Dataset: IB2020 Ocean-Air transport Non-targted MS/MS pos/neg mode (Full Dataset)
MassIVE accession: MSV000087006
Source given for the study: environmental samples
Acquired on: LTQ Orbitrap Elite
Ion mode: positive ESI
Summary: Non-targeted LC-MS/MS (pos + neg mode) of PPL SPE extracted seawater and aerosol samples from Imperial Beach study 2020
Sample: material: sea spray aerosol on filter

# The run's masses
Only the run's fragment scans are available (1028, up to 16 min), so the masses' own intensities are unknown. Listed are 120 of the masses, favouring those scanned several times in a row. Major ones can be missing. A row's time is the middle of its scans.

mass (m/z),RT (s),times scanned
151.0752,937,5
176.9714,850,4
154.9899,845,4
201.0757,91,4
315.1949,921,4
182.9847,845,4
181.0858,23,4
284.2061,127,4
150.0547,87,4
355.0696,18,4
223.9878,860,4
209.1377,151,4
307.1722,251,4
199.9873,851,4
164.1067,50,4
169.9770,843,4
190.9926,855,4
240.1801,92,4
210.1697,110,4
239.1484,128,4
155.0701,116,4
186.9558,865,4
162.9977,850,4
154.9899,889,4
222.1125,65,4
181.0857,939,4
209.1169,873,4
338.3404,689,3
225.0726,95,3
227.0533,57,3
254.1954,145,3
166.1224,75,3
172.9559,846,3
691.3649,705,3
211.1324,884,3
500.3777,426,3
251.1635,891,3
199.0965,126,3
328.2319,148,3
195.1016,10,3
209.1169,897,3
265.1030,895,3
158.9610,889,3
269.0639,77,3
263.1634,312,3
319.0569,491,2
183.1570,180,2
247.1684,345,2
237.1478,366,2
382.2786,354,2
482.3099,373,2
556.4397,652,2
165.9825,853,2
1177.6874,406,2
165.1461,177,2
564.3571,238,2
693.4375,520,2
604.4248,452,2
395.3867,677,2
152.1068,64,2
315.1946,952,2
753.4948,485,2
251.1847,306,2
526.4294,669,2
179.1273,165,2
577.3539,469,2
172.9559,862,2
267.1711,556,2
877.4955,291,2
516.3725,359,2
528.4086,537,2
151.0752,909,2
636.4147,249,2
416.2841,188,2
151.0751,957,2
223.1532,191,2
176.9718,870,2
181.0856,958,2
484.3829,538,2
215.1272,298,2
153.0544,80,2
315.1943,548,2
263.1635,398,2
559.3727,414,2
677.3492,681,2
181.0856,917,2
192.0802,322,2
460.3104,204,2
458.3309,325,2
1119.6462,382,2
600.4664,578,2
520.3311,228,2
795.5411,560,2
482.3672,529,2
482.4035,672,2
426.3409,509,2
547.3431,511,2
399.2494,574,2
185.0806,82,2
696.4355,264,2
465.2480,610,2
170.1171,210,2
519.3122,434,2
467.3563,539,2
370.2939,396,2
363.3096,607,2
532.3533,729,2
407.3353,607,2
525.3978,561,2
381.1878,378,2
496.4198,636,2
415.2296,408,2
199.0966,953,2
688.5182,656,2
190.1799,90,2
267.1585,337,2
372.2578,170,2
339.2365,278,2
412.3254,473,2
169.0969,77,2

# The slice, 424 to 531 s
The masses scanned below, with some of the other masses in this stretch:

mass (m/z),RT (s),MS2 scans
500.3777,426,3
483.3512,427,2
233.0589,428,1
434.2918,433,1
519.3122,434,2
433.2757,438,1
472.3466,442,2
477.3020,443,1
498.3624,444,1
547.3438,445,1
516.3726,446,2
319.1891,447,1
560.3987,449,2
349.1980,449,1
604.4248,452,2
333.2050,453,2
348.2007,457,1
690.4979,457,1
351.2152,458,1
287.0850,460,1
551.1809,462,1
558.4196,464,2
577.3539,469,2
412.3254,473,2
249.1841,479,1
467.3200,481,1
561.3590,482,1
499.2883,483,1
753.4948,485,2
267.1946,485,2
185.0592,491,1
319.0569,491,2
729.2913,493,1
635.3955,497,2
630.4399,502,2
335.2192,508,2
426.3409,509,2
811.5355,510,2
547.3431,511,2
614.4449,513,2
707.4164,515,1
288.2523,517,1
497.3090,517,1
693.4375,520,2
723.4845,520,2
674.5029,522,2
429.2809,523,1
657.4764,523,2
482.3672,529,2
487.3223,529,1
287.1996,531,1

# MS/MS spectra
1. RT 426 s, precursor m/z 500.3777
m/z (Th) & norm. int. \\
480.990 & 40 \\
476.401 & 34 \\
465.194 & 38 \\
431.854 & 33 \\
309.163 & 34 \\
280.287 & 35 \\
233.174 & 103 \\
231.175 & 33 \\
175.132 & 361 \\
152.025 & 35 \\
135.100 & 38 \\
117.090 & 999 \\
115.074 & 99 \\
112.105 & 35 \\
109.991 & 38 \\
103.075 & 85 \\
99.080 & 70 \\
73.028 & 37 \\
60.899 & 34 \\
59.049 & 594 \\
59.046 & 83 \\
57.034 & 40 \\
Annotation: [M+NH4]+ of C24H50O9, probably PPG (8), CC(O)COC(C)COC(C)COC(C)COC(C)COC(C)COC(C)COC(C)CO. Class: Organooxygen compounds.
Possible structures for C24H50O9 [M+NH4]+ (probability): PPG (8), CC(O)COC(C)COC(C)COC(C)COC(C)COC(C)COC(C)COC(C)CO, p=84%; something else, p=16%
Annotated peaks: m/z 59.049 C3H7O+; m/z 99.080 C6H11O+; m/z 103.075 C5H11O2+ (*C(C)OCC(C)O); m/z 115.074 C6H11O2+; m/z 117.090 C6H13O2+; m/z 175.132 C9H19O3+; m/z 233.174 C12H25O4+

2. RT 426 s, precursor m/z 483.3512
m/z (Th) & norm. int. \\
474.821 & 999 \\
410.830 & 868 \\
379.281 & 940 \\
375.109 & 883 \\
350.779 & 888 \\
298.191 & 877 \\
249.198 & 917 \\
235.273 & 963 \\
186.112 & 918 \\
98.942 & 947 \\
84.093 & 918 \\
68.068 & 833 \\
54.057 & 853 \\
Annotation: Best ion formula, uncertain: C24H51O9+. A better scan would help confirm this.

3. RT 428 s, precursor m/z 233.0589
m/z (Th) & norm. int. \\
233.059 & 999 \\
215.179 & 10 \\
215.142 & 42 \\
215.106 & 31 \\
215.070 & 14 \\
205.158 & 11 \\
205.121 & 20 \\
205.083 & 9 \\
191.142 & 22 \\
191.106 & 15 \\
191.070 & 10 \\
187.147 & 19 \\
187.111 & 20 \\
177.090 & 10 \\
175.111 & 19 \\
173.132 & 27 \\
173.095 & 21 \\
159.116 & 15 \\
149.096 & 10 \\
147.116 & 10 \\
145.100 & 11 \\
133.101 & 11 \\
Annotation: Low-mass fragments fit 149.096 C10H13O+. Formula: undetermined. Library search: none.

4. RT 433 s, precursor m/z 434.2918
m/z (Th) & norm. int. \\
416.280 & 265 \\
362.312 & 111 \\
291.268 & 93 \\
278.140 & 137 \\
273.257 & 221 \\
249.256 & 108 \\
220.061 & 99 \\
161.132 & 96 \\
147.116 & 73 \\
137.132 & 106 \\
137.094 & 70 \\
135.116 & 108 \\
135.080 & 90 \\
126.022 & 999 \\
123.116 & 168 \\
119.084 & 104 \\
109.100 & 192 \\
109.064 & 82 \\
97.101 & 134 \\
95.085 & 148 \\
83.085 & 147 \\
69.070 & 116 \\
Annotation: Tentatively the lipid FA 20:1;O amide of taurine (C22H43NO5S, [M+H]+).
Annotated peaks: m/z 69.070 C5H9+; m/z 83.085 C6H11+; m/z 95.085 C7H11+; m/z 97.101 C7H13+; m/z 109.064 C7H9O+; m/z 109.100 C8H13+; m/z 119.084 C9H11+; m/z 123.116 C9H15+; m/z 126.022 C2H8NO3S+; m/z 135.080 C9H11O+; m/z 135.116 C10H15+; m/z 137.132 C10H17+; m/z 147.116 C11H15+; m/z 161.132 C12H17+; m/z 249.256 C18H33+; m/z 273.257 C20H33+

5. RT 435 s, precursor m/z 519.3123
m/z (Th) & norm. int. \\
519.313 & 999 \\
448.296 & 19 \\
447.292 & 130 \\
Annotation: Likely formula C24H48O10 ([M+Na]+, ion C24H48NaO10+). Class: Carboxylic acids and derivatives.
Possible structures for C24H48O10 [M+Na]+ (probability): CC(O)COC(C)COC(C)COC(C)COC(C)COC(C)COC(C)COCCC(=O)O, p=22%; CC(O)COC(C)COC(C)COC(C)COC(C)COC(C)COC(C)COC(C)C(=O)O (in silico), p=4%; CCCCCCCOCCOCCOCCOCCOCCOCCOCCOCCC(=O)O, p=3%; CC(CO)OCC(C)OCC(C)OCC(C)OCC(C)OCC(C)OCC(C)OCCC(=O)O (in silico), p=3%; something else, p=68%
Annotated peaks: m/z 447.292 C21H44NaO8+; m/z 519.313 C24H48NaO10+ precursor

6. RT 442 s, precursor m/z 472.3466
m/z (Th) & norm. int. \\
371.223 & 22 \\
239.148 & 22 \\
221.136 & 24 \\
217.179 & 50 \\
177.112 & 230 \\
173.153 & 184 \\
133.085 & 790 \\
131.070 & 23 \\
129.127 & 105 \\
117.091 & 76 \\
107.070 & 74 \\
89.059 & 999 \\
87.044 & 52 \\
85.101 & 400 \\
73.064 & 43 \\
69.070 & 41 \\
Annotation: [M+NH4]+ of C22H46O9; best candidate, uncertain: CCCCCCOCCOCCOCCOCCOCCOCCOCCOCCO.
Possible structures for C22H46O9 [M+NH4]+ (probability): CCCCCCOCCOCCOCCOCCOCCOCCOCCOCCO, p=59%; CCC(C)CCOCCOCCOCCOCCOCCOCCOCCOCCO, p=8%; something else, p=33%
Annotated peaks: m/z 69.070 C5H9+; m/z 73.064 C4H9O+; m/z 85.101 C6H13+; m/z 87.044 C4H7O2+; m/z 89.059 C4H9O2+; m/z 107.070 C4H11O3+; m/z 117.091 C6H13O2+; m/z 129.127 C8H17O+; m/z 133.085 C6H13O3+; m/z 173.153 C10H21O2+; m/z 177.112 C8H17O4+; m/z 217.179 C12H25O3+

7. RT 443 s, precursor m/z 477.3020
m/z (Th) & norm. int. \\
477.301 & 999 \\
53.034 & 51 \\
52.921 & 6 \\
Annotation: Comes out with scan 6, and together they fit one molecule, C22H46O9, as [M+NH4]+ there and [M+Na]+ here. That would make the ion C22H46NaO9+.

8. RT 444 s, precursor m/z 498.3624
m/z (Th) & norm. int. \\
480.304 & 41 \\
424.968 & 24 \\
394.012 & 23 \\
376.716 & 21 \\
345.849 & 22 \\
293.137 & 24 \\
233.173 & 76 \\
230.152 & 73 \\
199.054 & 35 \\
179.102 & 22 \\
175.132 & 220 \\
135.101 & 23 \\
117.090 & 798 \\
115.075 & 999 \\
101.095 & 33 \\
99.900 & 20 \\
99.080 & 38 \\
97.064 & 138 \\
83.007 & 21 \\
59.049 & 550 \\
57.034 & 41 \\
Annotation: Likely formula C24H48O9 ([M+NH4]+, ion C24H52NO9+). Class: Organooxygen compounds.
Annotated peaks: m/z 57.034 C3H5O+; m/z 59.049 C3H7O+; m/z 97.064 C6H9O+; m/z 115.075 C6H11O2+; m/z 117.090 C6H13O2+; m/z 175.132 C9H19O3+; m/z 230.152 C15H20NO+; m/z 233.173 C12H25O4+

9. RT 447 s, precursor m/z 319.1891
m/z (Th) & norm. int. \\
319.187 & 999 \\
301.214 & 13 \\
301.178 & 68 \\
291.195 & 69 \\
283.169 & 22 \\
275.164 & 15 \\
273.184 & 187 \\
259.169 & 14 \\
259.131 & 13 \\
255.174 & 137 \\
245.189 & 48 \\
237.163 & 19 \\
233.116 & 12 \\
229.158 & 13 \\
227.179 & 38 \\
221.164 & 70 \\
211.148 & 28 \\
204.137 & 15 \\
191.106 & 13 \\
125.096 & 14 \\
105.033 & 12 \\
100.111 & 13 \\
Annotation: Neutral losses: H2O to 301.178, CO to 291.195, CH2O2 to 273.184, CH2O2 + H2O to 255.174. Low-mass fragments fit 125.096 C8H13O+, 100.111 C6H14N+. Formula: undetermined. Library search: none.

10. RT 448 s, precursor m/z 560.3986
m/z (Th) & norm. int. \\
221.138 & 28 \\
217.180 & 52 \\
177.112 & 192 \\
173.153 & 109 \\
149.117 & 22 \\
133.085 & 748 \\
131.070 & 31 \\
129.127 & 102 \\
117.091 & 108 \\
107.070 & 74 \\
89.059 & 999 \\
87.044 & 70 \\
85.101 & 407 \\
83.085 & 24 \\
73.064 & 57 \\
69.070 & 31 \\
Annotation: [M+NH4]+ of C26H54O11; best candidate, uncertain: CCCCCCOCCOCCOCCOCCOCCOCCOCCOCCOCCOCCO. Class: Organooxygen compounds.
Possible structures for C26H54O11 [M+NH4]+ (probability): CCCCCCOCCOCCOCCOCCOCCOCCOCCOCCOCCOCCO, p=52%; CCC(C)CCOCCOCCOCCOCCOCCOCCOCCOCCOCCOCCO (in silico), p=3%; something else, p=45%
Annotated peaks: m/z 73.064 C4H9O+; m/z 85.101 C6H13+; m/z 87.044 C4H7O2+; m/z 89.059 C4H9O2+; m/z 107.070 C4H11O3+; m/z 117.091 C6H13O2+; m/z 129.127 C8H17O+; m/z 133.085 C6H13O3+; m/z 173.153 C10H21O2+; m/z 177.112 C8H17O4+; m/z 217.180 C12H25O3+

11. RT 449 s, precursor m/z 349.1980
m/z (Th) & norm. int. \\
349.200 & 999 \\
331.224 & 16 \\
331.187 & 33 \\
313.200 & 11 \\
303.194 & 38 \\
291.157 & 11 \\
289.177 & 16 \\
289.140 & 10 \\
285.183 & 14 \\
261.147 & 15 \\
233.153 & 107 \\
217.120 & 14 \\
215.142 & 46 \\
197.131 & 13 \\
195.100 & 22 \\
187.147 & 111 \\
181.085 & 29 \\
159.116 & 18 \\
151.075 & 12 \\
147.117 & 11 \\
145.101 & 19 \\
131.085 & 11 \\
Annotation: Best ion formula, uncertain: C20H29O5+.
Annotated peaks: m/z 131.085 C10H11+; m/z 145.101 C11H13+; m/z 147.117 C11H15+; m/z 151.075 C9H11O2+; m/z 159.116 C12H15+; m/z 181.085 C10H13O3+; m/z 187.147 C14H19+; m/z 195.100 C11H15O3+; m/z 197.131 C15H17+; m/z 215.142 C15H19O+; m/z 233.153 C15H21O2+; m/z 261.147 C16H21O3+; m/z 285.183 C19H25O2+; m/z 303.194 C19H27O3+; m/z 349.200 C20H29O5+ precursor

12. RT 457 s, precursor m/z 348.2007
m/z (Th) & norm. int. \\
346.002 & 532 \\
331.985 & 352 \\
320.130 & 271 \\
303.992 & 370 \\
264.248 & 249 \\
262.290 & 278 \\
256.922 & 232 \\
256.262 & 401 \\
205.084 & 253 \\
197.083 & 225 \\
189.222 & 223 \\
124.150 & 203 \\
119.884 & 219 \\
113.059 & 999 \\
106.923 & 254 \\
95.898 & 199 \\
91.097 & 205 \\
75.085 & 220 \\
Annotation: Best ion formula, uncertain: C16H30NO7+. A better scan would help confirm this.

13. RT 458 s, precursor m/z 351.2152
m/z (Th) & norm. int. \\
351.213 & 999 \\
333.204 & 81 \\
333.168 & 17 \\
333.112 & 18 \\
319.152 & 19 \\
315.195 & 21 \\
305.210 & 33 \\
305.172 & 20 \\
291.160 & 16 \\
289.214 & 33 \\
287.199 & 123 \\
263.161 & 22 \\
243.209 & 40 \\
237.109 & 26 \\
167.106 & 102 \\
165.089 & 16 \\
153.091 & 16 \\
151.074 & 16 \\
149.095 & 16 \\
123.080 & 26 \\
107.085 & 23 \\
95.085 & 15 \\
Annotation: Neutral losses: H2O to 333.204, 2 H2O to 315.195, CH2O2 to 305.210, CH2O2 + H2O to 287.199. Tentative formulas, best first: C20H31O5+ 0.96. The first would be C20H30O5 as [M+H]+. Under C20H31O5+: assigned ions: 333.204 C20H29O4+, 315.195 C20H27O3+, 305.210 C19H29O3+, 287.199 C19H27O2+, 243.209 C18H27+, 167.106 C10H15O2+, 153.091 C9H13O2+, 151.074 C9H11O2+, 149.095 C10H13O+, 123.080 C8H11O+, 107.085 C8H11+, 95.085 C7H11+. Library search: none.

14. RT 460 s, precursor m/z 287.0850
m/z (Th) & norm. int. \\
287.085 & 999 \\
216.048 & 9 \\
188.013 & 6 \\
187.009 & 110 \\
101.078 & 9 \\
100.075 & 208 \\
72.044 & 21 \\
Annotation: Low-mass fragments fit 100.075 C5H10NO+, 72.044 C3H6NO+. Formula: undetermined. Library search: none.

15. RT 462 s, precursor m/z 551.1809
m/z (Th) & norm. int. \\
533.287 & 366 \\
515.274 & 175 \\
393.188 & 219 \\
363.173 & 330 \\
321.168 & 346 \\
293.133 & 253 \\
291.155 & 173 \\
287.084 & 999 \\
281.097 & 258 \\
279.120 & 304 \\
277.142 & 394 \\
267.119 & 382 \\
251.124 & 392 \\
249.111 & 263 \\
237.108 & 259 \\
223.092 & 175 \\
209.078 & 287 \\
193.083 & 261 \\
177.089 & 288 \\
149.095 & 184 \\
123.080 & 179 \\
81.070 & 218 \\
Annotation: Low-mass fragments fit 123.080 C8H11O+, 81.070 C6H9+. Formula: undetermined. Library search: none.

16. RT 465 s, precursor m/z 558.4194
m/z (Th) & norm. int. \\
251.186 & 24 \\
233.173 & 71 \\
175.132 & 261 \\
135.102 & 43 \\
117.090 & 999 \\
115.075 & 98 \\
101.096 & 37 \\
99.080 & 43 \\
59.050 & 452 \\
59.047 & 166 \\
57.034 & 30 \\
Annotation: [M+NH4]+ of C27H56O10; best candidate, uncertain: PPG (9), CC(O)COC(C)COC(C)COC(C)COC(C)COC(C)COC(C)COC(C)COC(C)CO. Class: Organooxygen compounds.
Possible structures for C27H56O10 [M+NH4]+ (probability): PPG (9), CC(O)COC(C)COC(C)COC(C)COC(C)COC(C)COC(C)COC(C)COC(C)CO, p=70%; something else, p=30%
Annotated peaks: m/z 59.050 C3H7O+; m/z 99.080 C6H11O+; m/z 115.075 C6H11O2+; m/z 117.090 C6H13O2+; m/z 135.102 C6H15O3+; m/z 175.132 C9H19O3+; m/z 233.173 C12H25O4+

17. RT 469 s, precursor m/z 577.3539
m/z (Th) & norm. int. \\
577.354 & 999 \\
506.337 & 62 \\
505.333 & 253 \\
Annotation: [M+Na]+ of C27H54O11; best candidate, uncertain: CCCCCCCCOCCOCCOCCOCCOCCOCCOCCOCCOCCC(=O)O.
Possible structures for C27H54O11 [M+Na]+ (probability): CCCCCCCCOCCOCCOCCOCCOCCOCCOCCOCCOCCC(=O)O, p=51%; something else, p=49%
Annotated peaks: m/z 505.333 C24H50NaO9+; m/z 577.354 C27H54NaO11+ precursor

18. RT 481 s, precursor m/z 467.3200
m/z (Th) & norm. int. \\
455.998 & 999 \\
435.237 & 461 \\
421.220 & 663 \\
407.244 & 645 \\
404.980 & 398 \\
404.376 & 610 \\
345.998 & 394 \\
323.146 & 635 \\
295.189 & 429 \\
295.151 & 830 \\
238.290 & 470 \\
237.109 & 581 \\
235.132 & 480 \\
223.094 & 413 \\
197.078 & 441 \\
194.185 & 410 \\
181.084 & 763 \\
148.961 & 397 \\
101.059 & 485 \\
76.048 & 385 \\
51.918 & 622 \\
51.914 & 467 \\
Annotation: The ion is C23H47O9+. A better scan would help confirm this.

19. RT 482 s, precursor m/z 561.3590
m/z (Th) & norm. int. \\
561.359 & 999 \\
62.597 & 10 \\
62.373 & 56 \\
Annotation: The ion is C27H54NaO10+. This ion alone may not settle the call.

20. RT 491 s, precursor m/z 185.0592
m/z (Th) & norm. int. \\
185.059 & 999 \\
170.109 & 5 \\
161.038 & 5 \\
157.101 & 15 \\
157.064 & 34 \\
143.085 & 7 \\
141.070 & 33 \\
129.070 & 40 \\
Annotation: The ion is C12H9O2+.
Annotated peaks: m/z 129.070 C10H9+; m/z 141.070 C11H9+; m/z 157.064 C11H9O+; m/z 185.059 C12H9O2+ precursor

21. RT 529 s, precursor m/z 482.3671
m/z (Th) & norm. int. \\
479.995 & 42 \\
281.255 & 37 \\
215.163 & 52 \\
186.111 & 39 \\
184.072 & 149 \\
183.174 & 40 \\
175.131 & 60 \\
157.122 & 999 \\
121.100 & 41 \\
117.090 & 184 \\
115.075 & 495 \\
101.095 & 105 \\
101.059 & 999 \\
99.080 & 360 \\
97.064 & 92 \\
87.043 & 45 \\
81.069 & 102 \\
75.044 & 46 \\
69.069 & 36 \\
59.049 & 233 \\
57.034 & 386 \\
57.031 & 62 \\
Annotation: Likely formula C24H48O8 ([M+NH4]+, ion C24H52NO8+).
Possible structures for C24H48O8 [M+NH4]+ (probability): C=CCOCC(C)OCC(C)OCC(C)OCC(C)OCC(C)OCC(C)OCC(C)O (in silico), p=15%; C=CCOC(C)COC(C)COC(C)COC(C)COC(C)COC(C)COC(C)CO (in silico), p=6%; something else, p=79%
Annotated peaks: m/z 57.034 C3H5O+; m/z 59.049 C3H7O+; m/z 75.044 C3H7O2+; m/z 81.069 C6H9+; m/z 87.043 C4H7O2+; m/z 97.064 C6H9O+; m/z 99.080 C6H11O+; m/z 101.059 C5H9O2+; m/z 101.095 C6H13O+; m/z 115.075 C6H11O2+; m/z 117.090 C6H13O2+; m/z 121.100 C9H13+; m/z 157.122 C9H17O2+; m/z 175.131 C9H19O3+; m/z 183.174 C12H23O+; m/z 215.163 C12H23O3+

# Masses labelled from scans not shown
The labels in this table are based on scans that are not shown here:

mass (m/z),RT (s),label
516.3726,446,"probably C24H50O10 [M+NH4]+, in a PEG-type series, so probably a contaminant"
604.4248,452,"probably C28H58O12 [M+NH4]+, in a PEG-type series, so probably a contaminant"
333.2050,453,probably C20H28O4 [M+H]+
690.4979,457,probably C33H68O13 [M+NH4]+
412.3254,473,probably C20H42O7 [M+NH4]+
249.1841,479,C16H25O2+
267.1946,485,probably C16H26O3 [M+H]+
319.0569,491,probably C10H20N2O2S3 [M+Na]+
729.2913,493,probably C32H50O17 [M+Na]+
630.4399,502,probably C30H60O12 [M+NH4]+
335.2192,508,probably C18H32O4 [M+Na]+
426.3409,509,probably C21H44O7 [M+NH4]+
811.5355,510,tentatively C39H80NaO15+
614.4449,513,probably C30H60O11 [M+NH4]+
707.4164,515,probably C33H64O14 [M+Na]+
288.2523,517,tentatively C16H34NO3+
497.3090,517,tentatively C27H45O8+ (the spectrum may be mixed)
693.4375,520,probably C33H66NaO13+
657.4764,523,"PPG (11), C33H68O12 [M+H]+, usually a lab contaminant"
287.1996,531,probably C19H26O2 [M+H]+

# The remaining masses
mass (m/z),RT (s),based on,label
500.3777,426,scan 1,"likely PPG (8), C24H50O9 [M+NH4]+, usually a lab contaminant"
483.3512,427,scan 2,tentatively C24H51O9+
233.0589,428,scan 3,no label
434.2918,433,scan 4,"tentatively FA 20:1;O amide of taurine, C22H43NO5S [M+H]+"
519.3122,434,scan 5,probably C24H48O10 [M+Na]+
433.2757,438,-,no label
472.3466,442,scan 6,"tentatively CCCCCCOCCOCCOCCOCCOCCOCCOCCOCCO, C22H46O9 [M+NH4]+, usually a lab contaminant"
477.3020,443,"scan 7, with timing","probably [M+Na]+ of the molecule that gives 472.3466 (tentatively CCCCCCOCCOCCOCCOCCOCCOCCOCCOCCO), usually a lab contaminant"
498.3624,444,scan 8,probably C24H48O9 [M+NH4]+
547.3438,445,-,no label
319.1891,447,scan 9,no label
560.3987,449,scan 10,"tentatively CCCCCCOCCOCCOCCOCCOCCOCCOCCOCCOCCOCCO, C26H54O11 [M+NH4]+, usually a lab contaminant"
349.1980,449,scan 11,tentatively C20H29O5+
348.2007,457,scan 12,tentatively C16H30NO7+
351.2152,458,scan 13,no label
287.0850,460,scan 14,no label
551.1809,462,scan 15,no label
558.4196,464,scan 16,"tentatively PPG (9), C27H56O10 [M+NH4]+, usually a lab contaminant"
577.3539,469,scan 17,"tentatively CCCCCCCCOCCOCCOCCOCCOCCOCCOCCOCCOCCC(=O)O, C27H54O11 [M+Na]+, usually a lab contaminant"
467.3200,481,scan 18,probably C23H47O9+
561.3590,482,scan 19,probably C27H54NaO10+
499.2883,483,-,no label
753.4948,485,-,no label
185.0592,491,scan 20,C12H9O2+
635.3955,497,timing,probably [M+Na]+ of the molecule that gives 630.4399 (C30H60O12)
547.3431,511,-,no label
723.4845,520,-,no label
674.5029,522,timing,"probably [M+NH4]+ of the molecule that gives 657.4764 (PPG (11)), usually a lab contaminant"
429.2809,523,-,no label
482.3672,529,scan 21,probably C24H48O8 [M+NH4]+
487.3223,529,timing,probably [M+Na]+ of the molecule that gives 482.3672 (C24H48O8)

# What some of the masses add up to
- At 442 s, 2 masses probably come from one molecule, tentatively CCCCCCOCCOCCOCCOCCOCCOCCOCCOCCO (C22H46O9), usually a lab contaminant: 472.3466 [M+NH4]+ and 477.3020 [M+Na]+.
- At 502 s, 2 masses probably come from one molecule, C30H60O12: 630.4399 [M+NH4]+ and 635.3955 [M+Na]+.
- At 523 s, 2 masses probably come from one molecule, PPG (11) (C33H68O12), usually a lab contaminant: 657.4764 [M+H]+ and 674.5029 [M+NH4]+.
- At 529 s, 2 masses probably come from one molecule, C24H48O8: 482.3672 [M+NH4]+ and 487.3223 [M+Na]+.